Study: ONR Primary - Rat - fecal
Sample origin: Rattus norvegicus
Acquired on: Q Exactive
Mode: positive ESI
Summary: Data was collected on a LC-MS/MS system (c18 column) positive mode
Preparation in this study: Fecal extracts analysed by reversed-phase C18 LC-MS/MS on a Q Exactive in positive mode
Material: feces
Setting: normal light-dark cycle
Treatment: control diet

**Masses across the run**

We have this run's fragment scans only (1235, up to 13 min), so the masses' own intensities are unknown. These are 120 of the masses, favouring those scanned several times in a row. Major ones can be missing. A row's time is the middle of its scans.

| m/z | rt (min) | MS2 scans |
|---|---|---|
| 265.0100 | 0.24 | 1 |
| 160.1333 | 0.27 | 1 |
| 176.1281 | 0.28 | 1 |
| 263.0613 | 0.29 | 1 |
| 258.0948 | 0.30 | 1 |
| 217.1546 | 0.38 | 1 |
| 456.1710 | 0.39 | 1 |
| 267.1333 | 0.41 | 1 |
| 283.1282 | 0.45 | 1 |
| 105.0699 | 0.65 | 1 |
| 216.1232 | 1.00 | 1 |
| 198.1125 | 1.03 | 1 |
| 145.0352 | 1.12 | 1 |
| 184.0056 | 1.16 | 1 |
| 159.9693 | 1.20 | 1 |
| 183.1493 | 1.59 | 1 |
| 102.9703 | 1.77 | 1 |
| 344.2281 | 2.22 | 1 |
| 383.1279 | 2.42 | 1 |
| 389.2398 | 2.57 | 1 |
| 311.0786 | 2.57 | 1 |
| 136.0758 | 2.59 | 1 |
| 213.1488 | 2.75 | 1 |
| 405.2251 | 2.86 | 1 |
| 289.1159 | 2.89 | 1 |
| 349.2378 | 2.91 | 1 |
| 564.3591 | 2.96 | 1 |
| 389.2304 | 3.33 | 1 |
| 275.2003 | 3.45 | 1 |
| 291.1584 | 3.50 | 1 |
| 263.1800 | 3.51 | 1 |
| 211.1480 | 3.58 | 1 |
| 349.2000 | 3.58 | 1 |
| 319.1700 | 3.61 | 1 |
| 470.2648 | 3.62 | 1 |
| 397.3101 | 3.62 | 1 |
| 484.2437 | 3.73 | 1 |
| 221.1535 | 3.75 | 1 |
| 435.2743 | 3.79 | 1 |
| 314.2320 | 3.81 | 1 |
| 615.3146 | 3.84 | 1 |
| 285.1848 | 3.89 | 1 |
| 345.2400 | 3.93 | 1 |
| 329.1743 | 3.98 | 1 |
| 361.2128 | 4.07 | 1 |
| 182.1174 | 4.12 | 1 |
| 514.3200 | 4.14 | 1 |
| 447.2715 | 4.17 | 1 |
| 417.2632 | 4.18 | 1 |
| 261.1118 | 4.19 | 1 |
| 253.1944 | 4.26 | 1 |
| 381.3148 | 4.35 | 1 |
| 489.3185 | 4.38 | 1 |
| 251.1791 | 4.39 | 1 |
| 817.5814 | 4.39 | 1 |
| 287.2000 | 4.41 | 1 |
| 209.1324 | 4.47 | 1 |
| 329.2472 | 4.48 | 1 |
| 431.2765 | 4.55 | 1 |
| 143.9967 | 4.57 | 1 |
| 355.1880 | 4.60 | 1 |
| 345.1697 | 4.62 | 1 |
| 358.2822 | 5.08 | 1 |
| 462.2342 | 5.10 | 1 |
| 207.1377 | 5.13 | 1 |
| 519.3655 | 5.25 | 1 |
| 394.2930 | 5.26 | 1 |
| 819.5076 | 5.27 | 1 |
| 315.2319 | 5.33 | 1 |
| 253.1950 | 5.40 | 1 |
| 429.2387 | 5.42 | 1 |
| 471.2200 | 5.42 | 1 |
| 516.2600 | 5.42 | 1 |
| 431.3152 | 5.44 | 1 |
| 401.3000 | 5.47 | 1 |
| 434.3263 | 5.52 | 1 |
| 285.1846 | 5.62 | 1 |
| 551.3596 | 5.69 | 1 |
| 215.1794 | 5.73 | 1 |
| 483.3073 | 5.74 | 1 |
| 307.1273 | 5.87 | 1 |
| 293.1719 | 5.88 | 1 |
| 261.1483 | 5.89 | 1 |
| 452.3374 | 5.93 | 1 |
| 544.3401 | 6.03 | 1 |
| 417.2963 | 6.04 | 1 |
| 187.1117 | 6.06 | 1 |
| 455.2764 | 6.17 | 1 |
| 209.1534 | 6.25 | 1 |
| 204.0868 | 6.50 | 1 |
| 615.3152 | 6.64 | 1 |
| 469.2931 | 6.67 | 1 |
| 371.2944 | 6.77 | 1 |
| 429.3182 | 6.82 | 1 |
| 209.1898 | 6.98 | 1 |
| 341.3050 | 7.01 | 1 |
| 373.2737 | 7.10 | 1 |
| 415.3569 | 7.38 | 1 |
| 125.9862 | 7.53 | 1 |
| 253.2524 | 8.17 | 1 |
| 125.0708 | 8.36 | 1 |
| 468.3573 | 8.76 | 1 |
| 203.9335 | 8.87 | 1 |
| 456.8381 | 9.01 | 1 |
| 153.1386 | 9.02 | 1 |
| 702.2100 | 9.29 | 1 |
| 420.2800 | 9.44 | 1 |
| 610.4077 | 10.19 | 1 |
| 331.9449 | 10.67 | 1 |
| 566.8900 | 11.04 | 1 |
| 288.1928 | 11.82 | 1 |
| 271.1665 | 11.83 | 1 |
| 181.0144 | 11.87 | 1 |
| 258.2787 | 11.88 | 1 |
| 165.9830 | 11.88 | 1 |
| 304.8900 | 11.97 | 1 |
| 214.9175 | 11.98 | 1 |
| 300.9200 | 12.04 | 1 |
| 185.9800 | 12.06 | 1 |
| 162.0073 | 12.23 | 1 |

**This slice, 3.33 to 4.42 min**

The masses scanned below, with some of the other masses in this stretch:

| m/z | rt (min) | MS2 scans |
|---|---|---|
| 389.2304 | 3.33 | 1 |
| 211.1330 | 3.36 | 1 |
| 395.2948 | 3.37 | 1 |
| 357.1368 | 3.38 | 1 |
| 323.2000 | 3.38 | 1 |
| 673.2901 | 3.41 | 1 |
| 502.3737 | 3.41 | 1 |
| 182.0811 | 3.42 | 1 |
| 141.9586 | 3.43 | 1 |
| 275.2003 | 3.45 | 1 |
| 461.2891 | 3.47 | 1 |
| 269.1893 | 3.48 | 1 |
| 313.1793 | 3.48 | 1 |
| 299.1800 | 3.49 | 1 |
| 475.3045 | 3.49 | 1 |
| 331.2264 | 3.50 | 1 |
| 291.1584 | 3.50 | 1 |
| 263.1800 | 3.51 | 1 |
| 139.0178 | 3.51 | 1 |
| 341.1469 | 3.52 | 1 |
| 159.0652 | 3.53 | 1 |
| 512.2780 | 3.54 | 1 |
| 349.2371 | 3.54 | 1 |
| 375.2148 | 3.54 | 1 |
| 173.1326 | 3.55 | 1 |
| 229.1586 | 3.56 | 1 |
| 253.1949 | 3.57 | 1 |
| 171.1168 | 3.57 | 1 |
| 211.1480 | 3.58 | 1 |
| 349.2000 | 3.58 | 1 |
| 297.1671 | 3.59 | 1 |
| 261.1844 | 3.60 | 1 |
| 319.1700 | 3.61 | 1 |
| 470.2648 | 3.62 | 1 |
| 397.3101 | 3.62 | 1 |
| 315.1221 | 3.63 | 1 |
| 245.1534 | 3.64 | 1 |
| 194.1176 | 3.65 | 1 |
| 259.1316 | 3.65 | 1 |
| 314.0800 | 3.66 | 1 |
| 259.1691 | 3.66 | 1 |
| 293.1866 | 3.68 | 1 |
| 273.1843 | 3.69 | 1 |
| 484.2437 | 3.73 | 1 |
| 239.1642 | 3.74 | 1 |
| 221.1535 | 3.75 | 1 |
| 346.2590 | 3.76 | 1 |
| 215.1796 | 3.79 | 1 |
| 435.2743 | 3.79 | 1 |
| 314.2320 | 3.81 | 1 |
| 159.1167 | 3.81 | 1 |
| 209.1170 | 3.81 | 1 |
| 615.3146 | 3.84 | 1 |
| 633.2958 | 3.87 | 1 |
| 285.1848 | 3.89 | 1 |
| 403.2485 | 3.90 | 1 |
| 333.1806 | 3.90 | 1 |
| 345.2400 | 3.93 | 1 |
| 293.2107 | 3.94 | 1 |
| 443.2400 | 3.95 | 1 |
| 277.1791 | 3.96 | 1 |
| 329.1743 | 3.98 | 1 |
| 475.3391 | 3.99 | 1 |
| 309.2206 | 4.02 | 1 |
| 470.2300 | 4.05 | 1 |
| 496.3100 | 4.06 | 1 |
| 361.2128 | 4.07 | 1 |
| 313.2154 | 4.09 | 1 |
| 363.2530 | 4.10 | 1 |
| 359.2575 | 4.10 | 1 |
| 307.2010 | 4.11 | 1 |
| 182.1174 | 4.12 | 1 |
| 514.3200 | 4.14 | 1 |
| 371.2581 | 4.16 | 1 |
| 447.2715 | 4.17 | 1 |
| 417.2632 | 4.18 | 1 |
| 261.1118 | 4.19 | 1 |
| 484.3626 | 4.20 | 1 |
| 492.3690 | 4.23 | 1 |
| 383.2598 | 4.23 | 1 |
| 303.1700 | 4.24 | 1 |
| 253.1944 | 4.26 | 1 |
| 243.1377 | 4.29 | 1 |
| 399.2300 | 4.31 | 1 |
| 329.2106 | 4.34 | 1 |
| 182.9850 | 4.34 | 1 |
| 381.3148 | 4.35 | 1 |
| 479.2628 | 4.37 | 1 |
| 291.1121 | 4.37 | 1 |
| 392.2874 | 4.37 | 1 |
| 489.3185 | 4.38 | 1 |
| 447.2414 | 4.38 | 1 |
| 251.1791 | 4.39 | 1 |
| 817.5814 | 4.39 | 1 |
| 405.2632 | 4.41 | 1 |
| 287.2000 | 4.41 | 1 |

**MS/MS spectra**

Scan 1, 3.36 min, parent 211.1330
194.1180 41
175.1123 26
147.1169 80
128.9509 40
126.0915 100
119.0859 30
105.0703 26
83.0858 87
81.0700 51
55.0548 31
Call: Composition C12H19O3+; not identified further.
Assigned peaks:
175.1123 C12H15O+
147.1169 C11H15+
119.0859 C9H11+
105.0703 C8H9+
83.0858 C6H11+
81.0700 C6H9+
55.0548 C4H7+

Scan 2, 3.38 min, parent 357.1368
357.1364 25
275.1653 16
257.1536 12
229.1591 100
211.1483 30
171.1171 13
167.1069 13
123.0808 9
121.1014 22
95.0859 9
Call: Ion C17H25O6S+, likely [M+H]+ of C17H24O6S; structure open.
Assigned peaks:
357.1364 precursor
275.1653 C17H23O3+
257.1536 C17H21O2+
229.1591 C16H21O+
211.1483 C16H19+
171.1171 C13H15+
167.1069 C10H15O2+
123.0808 C8H11O+
121.1014 C9H13+
95.0859 C7H11+

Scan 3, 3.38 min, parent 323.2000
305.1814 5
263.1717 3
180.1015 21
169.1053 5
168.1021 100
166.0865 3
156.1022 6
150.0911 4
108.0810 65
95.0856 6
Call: By mass alone: 108.0810 C7H10N+, 95.0856 C7H11+. No formula scored well. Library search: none.

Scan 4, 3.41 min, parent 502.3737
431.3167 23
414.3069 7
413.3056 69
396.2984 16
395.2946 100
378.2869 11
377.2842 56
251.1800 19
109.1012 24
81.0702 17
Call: Ion C27H52NO7+, likely [M+NH4]+ of C27H48O7; structure open.

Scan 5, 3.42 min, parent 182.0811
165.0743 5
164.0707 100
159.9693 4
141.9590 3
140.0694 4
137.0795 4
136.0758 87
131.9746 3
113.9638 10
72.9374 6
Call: Ion C9H12NO3+, likely [M+H]+ of C9H11NO3; structure open.
Ranked candidates for C9H11NO3 [M+H]+:
0.13 Tyrosine, NC(Cc1ccc(O)cc1)C(=O)O
0.87 other
Assigned peaks:
164.0707 C9H10NO2+
136.0758 C8H10NO+

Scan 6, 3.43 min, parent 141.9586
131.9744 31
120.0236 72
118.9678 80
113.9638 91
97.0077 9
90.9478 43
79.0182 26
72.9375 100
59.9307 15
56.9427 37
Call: Likely inorganic or metal-containing ion.

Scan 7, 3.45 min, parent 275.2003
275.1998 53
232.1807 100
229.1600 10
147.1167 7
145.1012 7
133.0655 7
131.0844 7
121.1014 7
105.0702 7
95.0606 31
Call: Tentative composition C18H27O2+.

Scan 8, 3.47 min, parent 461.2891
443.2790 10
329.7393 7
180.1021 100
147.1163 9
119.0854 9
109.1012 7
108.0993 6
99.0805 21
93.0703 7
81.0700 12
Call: Tentative composition C27H41O6+. A better scan would help confirm this. Much of the strong signal is not assigned to this ion.

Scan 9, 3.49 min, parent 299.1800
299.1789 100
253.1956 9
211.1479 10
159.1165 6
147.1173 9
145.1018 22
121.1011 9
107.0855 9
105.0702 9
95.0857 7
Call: By mass alone: 147.1173 C11H15+, 121.1011 C9H13+, 107.0855 C8H11+, 105.0702 C8H9+, 95.0857 C7H11+. Tentative formulas, best first: C23H23+ 0.25. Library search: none.

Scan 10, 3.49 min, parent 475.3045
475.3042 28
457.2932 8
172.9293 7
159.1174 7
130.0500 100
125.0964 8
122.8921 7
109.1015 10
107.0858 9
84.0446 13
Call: By mass alone: 159.1174 C12H15+, 130.0500 C5H8NO3+, 125.0964 C8H13O+, 109.1015 C8H13+, 107.0858 C8H11+, 84.0446 C4H6NO+. No formula scored well. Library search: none.

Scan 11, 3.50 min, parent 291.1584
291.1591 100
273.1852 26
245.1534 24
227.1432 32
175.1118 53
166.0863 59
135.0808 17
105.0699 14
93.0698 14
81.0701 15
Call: Tentative composition C17H23O4+.
Assigned peaks:
291.1591 precursor
245.1534 C16H21O2+
227.1432 C16H19O+
175.1118 C12H15O+
135.0808 C9H11O+
105.0699 C8H9+
93.0698 C7H9+
81.0701 C6H9+

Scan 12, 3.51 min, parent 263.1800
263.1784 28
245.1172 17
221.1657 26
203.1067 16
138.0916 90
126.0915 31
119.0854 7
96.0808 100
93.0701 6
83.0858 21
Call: By mass alone: 119.0854 C9H11+, 93.0701 C7H9+, 83.0858 C6H11+. No formula scored well. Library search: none.

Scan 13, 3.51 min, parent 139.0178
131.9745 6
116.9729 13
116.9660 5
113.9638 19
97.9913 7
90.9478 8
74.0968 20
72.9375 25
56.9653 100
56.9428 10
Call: Likely inorganic or metal-containing ion.

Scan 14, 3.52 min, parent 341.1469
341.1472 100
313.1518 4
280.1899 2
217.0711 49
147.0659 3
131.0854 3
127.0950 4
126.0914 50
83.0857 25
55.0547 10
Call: Tentative composition C17H22N2NaO4+. A better scan would help confirm this.
Assigned peaks:
341.1472 precursor
313.1518 C16H22N2NaO3+
217.0711 C10H12NNaO3+•
147.0659 C6H11O4+
131.0854 C10H11+
126.0914 C7H12NO+
83.0857 C6H11+
55.0547 C4H7+

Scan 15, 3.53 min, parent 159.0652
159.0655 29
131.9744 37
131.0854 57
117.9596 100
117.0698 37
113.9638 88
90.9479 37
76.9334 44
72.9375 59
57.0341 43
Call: Tentative composition C7H11O4+. A better scan would help confirm this. Much of the strong signal is not assigned to this ion.

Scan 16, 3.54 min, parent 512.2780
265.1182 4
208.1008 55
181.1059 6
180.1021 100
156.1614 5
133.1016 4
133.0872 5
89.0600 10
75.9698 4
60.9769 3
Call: Tentative composition C25H42N3O6S+.
Assigned peaks:
208.1008 C8H18NO3S+
180.1021 C10H14NO2+

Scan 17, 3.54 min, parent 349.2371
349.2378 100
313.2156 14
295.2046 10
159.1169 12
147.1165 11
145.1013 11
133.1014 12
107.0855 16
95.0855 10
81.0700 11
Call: [M+H]+ of C21H32O4; best candidate, uncertain: Alfadolone, CC12CC(=O)C3C(CCC4CC(O)CCC43C)C1CCC2C(=O)CO.
Ranked candidates for C21H32O4 [M+H]+:
0.61 Alfadolone, CC12CC(=O)C3C(CCC4CC(O)CCC43C)C1CCC2C(=O)CO
0.07 CC(=O)C1CCC2C3CCC4CC(O)C(O)CC4(C)C3C(=O)CC12C
0.07 CC(=O)C1(O)CCC2C3CCC4CC(O)CCC4(C)C3C(=O)CC21C
0.06 CC1(O)CCC2C(CCC3C2C(=O)CC2(C)C(C(=O)CO)CCC32)C1
0.03 CC12CC(=O)C(O)CC1CCC1C2CCC2(C)C(C(=O)CO)CCC12
0.16 other
Assigned peaks:
349.2378 precursor
313.2156 C21H29O2+
295.2046 C21H27O+
159.1169 C12H15+
147.1165 C11H15+
145.1013 C11H13+
133.1014 C10H13+
107.0855 C8H11+
95.0855 C7H11+
81.0700 C6H9+

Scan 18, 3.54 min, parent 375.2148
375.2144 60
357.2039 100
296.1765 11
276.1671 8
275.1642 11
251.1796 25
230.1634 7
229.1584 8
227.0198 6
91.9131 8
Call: [M+Na]+ of C20H32O5; best candidate, uncertain: Prostaglandin E2, CCCCCC(O)C=CC1C(O)CC(=O)C1CC=CCCCC(=O)O.
Ranked candidates for C20H32O5 [M+Na]+:
0.69 Prostaglandin E2, CCCCCC(O)C=CC1C(O)CC(=O)C1CC=CCCCC(=O)O
0.08 PGI2, CCCCCC(O)C=CC1C(O)CC2OC(=CCCCC(=O)O)CC21
0.23 other
Assigned peaks:
375.2144 precursor
357.2039 C20H30NaO4+
275.1642 C17H23O3+
251.1796 C19H23+
229.1584 C16H21O+

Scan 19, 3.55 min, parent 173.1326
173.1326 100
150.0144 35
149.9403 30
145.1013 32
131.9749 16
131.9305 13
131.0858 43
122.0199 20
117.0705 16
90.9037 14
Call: Composition C13H17+; not identified further.

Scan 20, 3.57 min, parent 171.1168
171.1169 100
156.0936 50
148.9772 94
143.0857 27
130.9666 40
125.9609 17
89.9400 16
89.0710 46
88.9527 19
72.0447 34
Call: Composition C13H15+; not identified further. May be an in-source fragment. Much of the strong signal is not assigned to this ion.

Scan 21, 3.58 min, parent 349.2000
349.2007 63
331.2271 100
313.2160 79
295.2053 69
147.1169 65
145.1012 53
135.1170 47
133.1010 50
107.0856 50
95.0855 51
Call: Composition C20H29O5+; not identified further.
Assigned peaks:
349.2007 precursor
147.1169 C11H15+
145.1012 C11H13+
135.1170 C10H15+
133.1010 C10H13+
107.0856 C8H11+
95.0855 C7H11+

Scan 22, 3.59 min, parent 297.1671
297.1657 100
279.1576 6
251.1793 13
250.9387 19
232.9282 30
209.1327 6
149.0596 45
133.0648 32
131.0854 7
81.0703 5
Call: Mass differences fit H2O to 279.1576. By mass alone: 131.0854 C10H11+, 81.0703 C6H9+. No formula scored well. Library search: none.

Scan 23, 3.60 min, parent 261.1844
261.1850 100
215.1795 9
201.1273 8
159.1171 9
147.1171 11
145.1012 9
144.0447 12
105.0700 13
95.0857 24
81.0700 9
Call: Mass differences fit CH2O2 to 215.1795. By mass alone: 159.1171 C12H15+, 147.1171 C11H15+, 145.1012 C11H13+, 105.0700 C8H9+, 95.0857 C7H11+, 81.0700 C6H9+. No formula scored well. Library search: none.

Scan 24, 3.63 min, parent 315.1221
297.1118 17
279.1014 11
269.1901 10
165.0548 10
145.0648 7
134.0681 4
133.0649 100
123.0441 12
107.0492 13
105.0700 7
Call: Ion C18H19O5+, likely [M+H]+ of C18H18O5; structure open.
Ranked candidates for C18H18O5 [M+H]+:
0.26 5-Hydroxyenterolactone, O=C1OCC(Cc2cccc(O)c2)C1Cc1cc(O)cc(O)c1
0.10 4'-Hydroxyenterolactone, O=C1OCC(Cc2ccc(O)c(O)c2)C1Cc1cccc(O)c1
0.08 4-Hydroxyenterolactone, O=C1OCC(Cc2cccc(O)c2)C1Cc1ccc(O)c(O)c1
0.04 6'-Hydroxyenterolactone, O=C1OCC(Cc2cc(O)ccc2O)C1Cc1cccc(O)c1
0.04 6-Hydroxyenterolactone, O=C1OCC(Cc2cccc(O)c2)C1Cc1cc(O)ccc1O
0.48 other
Assigned peaks:
297.1118 C18H17O4+
279.1014 C18H15O3+
165.0548 C9H9O3+
145.0648 C10H9O+
133.0649 C9H9O+
123.0441 C7H7O2+
107.0492 C7H7O+
105.0700 C8H9+

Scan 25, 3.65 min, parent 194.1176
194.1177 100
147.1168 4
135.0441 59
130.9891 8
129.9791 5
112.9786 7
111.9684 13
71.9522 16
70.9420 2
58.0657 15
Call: Ion C11H16NO2+, likely [M]+ of C11H16NO2; structure open.
Ranked candidates for C11H16NO2 [M]+:
0.48 (4-carboxyphenyl)methyl-trimethylazanium, C[N+](C)(C)Cc1ccc(C(=O)O)cc1
0.03 (3-carboxyphenyl)methyl-trimethylazanium, C[N+](C)(C)Cc1cccc(C(=O)O)c1
0.49 other
Assigned peaks:
194.1177 precursor
135.0441 C8H7O2+
58.0657 C3H8N+

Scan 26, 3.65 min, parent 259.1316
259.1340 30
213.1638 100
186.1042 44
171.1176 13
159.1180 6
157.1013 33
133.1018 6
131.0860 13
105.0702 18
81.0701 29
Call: Ion C16H19O3+, likely [M+H]+ of C16H18O3; structure open.
Ranked candidates for C16H18O3 [M+H]+:
0.21 Pelubiprofen, CC(C(=O)O)c1ccc(C=C2CCCCC2=O)cc1
0.79 other
Assigned peaks:
259.1340 precursor
186.1042 C13H14O+•
171.1176 C13H15+
159.1180 C12H15+
157.1013 C12H13+
133.1018 C10H13+
131.0860 C10H11+
105.0702 C8H9+
81.0701 C6H9+

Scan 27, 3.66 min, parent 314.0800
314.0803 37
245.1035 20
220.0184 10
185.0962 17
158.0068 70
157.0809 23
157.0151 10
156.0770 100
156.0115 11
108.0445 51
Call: Tentative formulas, best first: C12H16N3O5S+ 0.50. The first would be C12H15N3O5S as [M+H]+. If C12H16N3O5S+: assigned product ions: 220.0184 C9H6N3O2S+, 156.0770 C6H10N3O2+, 156.0115 C6H6NO2S+, 108.0445 C6H6NO+. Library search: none.

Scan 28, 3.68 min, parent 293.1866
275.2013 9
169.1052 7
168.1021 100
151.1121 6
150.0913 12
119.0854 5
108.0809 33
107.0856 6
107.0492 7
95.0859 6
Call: Composition C16H25N2O3+; not identified further. A better scan would help confirm this.
Assigned peaks:
168.1021 C9H14NO2+
151.1121 C10H15O+
150.0913 C9H12NO+
119.0854 C9H11+
108.0809 C7H10N+
107.0856 C8H11+
107.0492 C7H7O+
95.0859 C7H11+

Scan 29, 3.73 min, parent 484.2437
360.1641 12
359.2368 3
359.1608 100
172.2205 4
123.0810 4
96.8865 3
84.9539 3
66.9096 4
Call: Tentative composition C26H34N3O6+. A better scan would help confirm this.
Assigned peaks:
359.1608 C19H23N2O5+

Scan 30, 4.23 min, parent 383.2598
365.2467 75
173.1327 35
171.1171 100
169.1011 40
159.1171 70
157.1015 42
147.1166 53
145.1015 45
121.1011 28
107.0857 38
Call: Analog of 9-acetyl-17-hydroxy-10,14-dimethyl-20-oxahexacyclo[11.9.0.0<2,10>.0<4,9>.0<14, 19>.0<19,21>]docosane (CC(=O)C12CCCCC1CC1C3CC4OC45CC(O)CCC5(C)C3CCC12C); mass difference -4.0313, -H4. That gives C25H34O3 ([M+H]+). The formula is firmer than the structure.
Assigned peaks:
365.2467 C25H33O2+
173.1327 C13H17+
171.1171 C13H15+
169.1011 C13H13+
159.1171 C12H15+
157.1015 C12H13+
147.1166 C11H15+
145.1015 C11H13+
121.1011 C9H13+
107.0857 C8H11+

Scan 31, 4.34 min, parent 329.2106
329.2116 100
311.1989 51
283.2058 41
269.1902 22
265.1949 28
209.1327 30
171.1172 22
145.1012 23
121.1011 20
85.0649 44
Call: Composition C21H29O3+; not identified further.
Assigned peaks:
329.2116 precursor
283.2058 C20H27O+
269.1902 C19H25O+
265.1949 C20H25+
209.1327 C16H17+
171.1172 C13H15+
145.1012 C11H13+
121.1011 C9H13+
85.0649 C5H9O+

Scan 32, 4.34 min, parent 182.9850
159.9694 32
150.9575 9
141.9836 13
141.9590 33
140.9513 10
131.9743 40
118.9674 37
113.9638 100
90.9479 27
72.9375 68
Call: Likely inorganic or metal-containing ion.

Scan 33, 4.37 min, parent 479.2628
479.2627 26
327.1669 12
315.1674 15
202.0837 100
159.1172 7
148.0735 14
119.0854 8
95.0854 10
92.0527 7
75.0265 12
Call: By mass alone: 159.1172 C12H15+, 119.0854 C9H11+, 95.0854 C7H11+. No formula scored well. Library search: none.

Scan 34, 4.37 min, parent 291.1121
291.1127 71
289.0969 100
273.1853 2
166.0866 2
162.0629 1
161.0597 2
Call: Tentative composition C18H15N2O2+. A better scan would help confirm this.

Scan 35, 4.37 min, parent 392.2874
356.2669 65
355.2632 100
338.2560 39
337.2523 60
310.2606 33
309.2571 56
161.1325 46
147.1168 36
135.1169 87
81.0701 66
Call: [M+H]+ of C24H38O4; probably 12-Ketolithocholic acid, CC(CCC(=O)O)C1CCC2C3CCC4CC(O)CCC4(C)C3CC(=O)C12C or a near isomer. What was isolated is the M+1 isotope of that ion.

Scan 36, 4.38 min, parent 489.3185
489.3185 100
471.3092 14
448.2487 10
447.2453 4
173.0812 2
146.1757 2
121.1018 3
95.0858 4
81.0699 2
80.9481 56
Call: Tentative composition C27H46NaO6+.

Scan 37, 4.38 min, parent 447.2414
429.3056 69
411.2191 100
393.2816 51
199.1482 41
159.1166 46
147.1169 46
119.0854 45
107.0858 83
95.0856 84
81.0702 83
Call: By mass alone: 159.1166 C12H15+, 147.1169 C11H15+, 119.0854 C9H11+, 107.0858 C8H11+, 95.0856 C7H11+, 81.0702 C6H9+. Tentative formulas, best first: C22H39O7S+ 0.08. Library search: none.

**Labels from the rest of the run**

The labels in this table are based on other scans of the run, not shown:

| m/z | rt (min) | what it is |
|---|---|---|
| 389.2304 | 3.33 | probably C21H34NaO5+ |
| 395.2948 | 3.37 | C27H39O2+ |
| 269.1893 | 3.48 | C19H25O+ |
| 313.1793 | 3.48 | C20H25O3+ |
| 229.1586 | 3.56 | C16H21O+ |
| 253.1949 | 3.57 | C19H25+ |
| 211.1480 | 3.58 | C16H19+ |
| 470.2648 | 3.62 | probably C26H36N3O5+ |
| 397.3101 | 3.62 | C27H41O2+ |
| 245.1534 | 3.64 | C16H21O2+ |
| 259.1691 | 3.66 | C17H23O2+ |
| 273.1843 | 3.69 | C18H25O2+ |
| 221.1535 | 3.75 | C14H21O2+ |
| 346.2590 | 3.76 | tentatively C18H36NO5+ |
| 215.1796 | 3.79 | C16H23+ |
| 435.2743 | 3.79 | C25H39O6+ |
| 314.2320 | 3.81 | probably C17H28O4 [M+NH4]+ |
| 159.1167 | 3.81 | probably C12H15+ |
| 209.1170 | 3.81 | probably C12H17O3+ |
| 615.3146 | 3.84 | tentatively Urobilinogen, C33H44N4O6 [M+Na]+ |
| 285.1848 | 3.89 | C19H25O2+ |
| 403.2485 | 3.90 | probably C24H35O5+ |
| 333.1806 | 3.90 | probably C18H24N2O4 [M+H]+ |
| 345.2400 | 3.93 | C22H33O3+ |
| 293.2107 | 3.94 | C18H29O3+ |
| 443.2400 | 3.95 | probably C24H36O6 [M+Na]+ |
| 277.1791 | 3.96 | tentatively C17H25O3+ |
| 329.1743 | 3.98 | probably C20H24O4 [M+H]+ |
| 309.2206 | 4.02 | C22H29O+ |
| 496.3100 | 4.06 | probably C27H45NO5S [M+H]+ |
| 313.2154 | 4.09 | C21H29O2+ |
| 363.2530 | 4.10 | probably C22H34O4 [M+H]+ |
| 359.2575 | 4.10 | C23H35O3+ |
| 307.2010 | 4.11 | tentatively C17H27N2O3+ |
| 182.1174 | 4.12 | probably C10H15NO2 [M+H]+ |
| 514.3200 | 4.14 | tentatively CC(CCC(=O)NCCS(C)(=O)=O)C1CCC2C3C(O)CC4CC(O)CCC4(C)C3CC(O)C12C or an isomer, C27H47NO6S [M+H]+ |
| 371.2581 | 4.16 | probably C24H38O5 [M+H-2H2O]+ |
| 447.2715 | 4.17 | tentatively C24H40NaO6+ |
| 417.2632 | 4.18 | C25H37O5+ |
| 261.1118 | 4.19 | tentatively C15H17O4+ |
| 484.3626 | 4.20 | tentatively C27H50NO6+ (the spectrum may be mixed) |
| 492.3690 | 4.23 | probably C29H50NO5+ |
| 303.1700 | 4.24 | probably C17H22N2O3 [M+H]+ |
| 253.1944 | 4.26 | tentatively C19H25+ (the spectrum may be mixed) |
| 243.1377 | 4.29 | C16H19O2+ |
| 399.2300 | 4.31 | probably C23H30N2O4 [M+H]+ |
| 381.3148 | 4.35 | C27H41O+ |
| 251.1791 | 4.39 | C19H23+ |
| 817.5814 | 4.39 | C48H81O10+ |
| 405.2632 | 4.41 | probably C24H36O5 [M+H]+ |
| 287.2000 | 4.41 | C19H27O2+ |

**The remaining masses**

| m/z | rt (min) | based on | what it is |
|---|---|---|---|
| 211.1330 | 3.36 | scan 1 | C12H19O3+ |
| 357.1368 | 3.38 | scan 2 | probably C17H24O6S [M+H]+ |
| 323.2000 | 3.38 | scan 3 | unlabelled |
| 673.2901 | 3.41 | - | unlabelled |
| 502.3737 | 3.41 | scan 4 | probably C27H48O7 [M+NH4]+ |
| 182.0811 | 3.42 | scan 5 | probably C9H11NO3 [M+H]+ |
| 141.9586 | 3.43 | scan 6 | probably an inorganic or metal-containing ion |
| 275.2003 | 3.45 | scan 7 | tentatively C18H27O2+ |
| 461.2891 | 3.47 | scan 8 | tentatively C27H41O6+ (the spectrum may be mixed) |
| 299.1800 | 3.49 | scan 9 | unlabelled |
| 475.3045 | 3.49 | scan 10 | unlabelled |
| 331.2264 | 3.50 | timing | probably [M+H-H2O]+ of the molecule that gives 349.2371 (tentatively Alfadolone) |
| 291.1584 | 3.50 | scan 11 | tentatively C17H23O4+ |
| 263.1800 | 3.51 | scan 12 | unlabelled |
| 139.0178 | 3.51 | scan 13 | probably an inorganic or metal-containing ion |
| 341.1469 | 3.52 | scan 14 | tentatively C17H22N2NaO4+ |
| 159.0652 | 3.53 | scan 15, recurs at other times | tentatively C7H11O4+ (the spectrum may be mixed) (perhaps background, or a peak's tail) |
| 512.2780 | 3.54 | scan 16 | tentatively C25H42N3O6S+ |
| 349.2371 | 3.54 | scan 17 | tentatively Alfadolone, C21H32O4 [M+H]+ |
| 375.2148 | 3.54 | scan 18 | tentatively Prostaglandin E2, C20H32O5 [M+Na]+ |
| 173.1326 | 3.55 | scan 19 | probably C13H17+ |
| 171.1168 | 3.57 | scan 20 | probably C13H15+ (the spectrum may be mixed) |
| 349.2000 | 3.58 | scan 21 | C20H29O5+ |
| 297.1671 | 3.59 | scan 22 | unlabelled |
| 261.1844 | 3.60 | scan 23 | unlabelled |
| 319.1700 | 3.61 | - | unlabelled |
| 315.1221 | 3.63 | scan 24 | probably C18H18O5 [M+H]+ |
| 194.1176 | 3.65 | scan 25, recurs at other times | probably C11H16NO2 [M]+ (perhaps background, or a peak's tail) |
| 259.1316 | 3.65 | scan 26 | probably C16H18O3 [M+H]+ |
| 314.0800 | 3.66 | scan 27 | unlabelled |
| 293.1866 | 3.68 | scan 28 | probably C16H25N2O3+ |
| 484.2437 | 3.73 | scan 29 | tentatively C26H34N3O6+ |
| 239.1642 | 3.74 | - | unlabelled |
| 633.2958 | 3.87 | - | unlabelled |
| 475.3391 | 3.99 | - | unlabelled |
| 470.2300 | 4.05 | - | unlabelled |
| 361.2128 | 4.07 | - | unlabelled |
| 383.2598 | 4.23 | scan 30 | probably C25H34O3 [M+H]+ |
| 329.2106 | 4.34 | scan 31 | C21H29O3+ |
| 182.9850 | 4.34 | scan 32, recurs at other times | probably an inorganic or metal-containing ion (perhaps background, or a peak's tail) |
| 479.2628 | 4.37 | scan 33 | unlabelled |
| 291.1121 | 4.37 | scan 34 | tentatively C18H15N2O2+ |
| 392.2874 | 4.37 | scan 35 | perhaps an isotope peak of C24H39O4+ |
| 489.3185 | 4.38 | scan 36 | tentatively C27H46NaO6+ |
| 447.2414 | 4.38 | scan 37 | unlabelled |

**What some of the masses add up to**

- At 3.54 min, 2 masses probably come from one molecule, tentatively Alfadolone (C21H32O4): 349.2371 [M+H]+ and 331.2264 [M+H-H2O]+.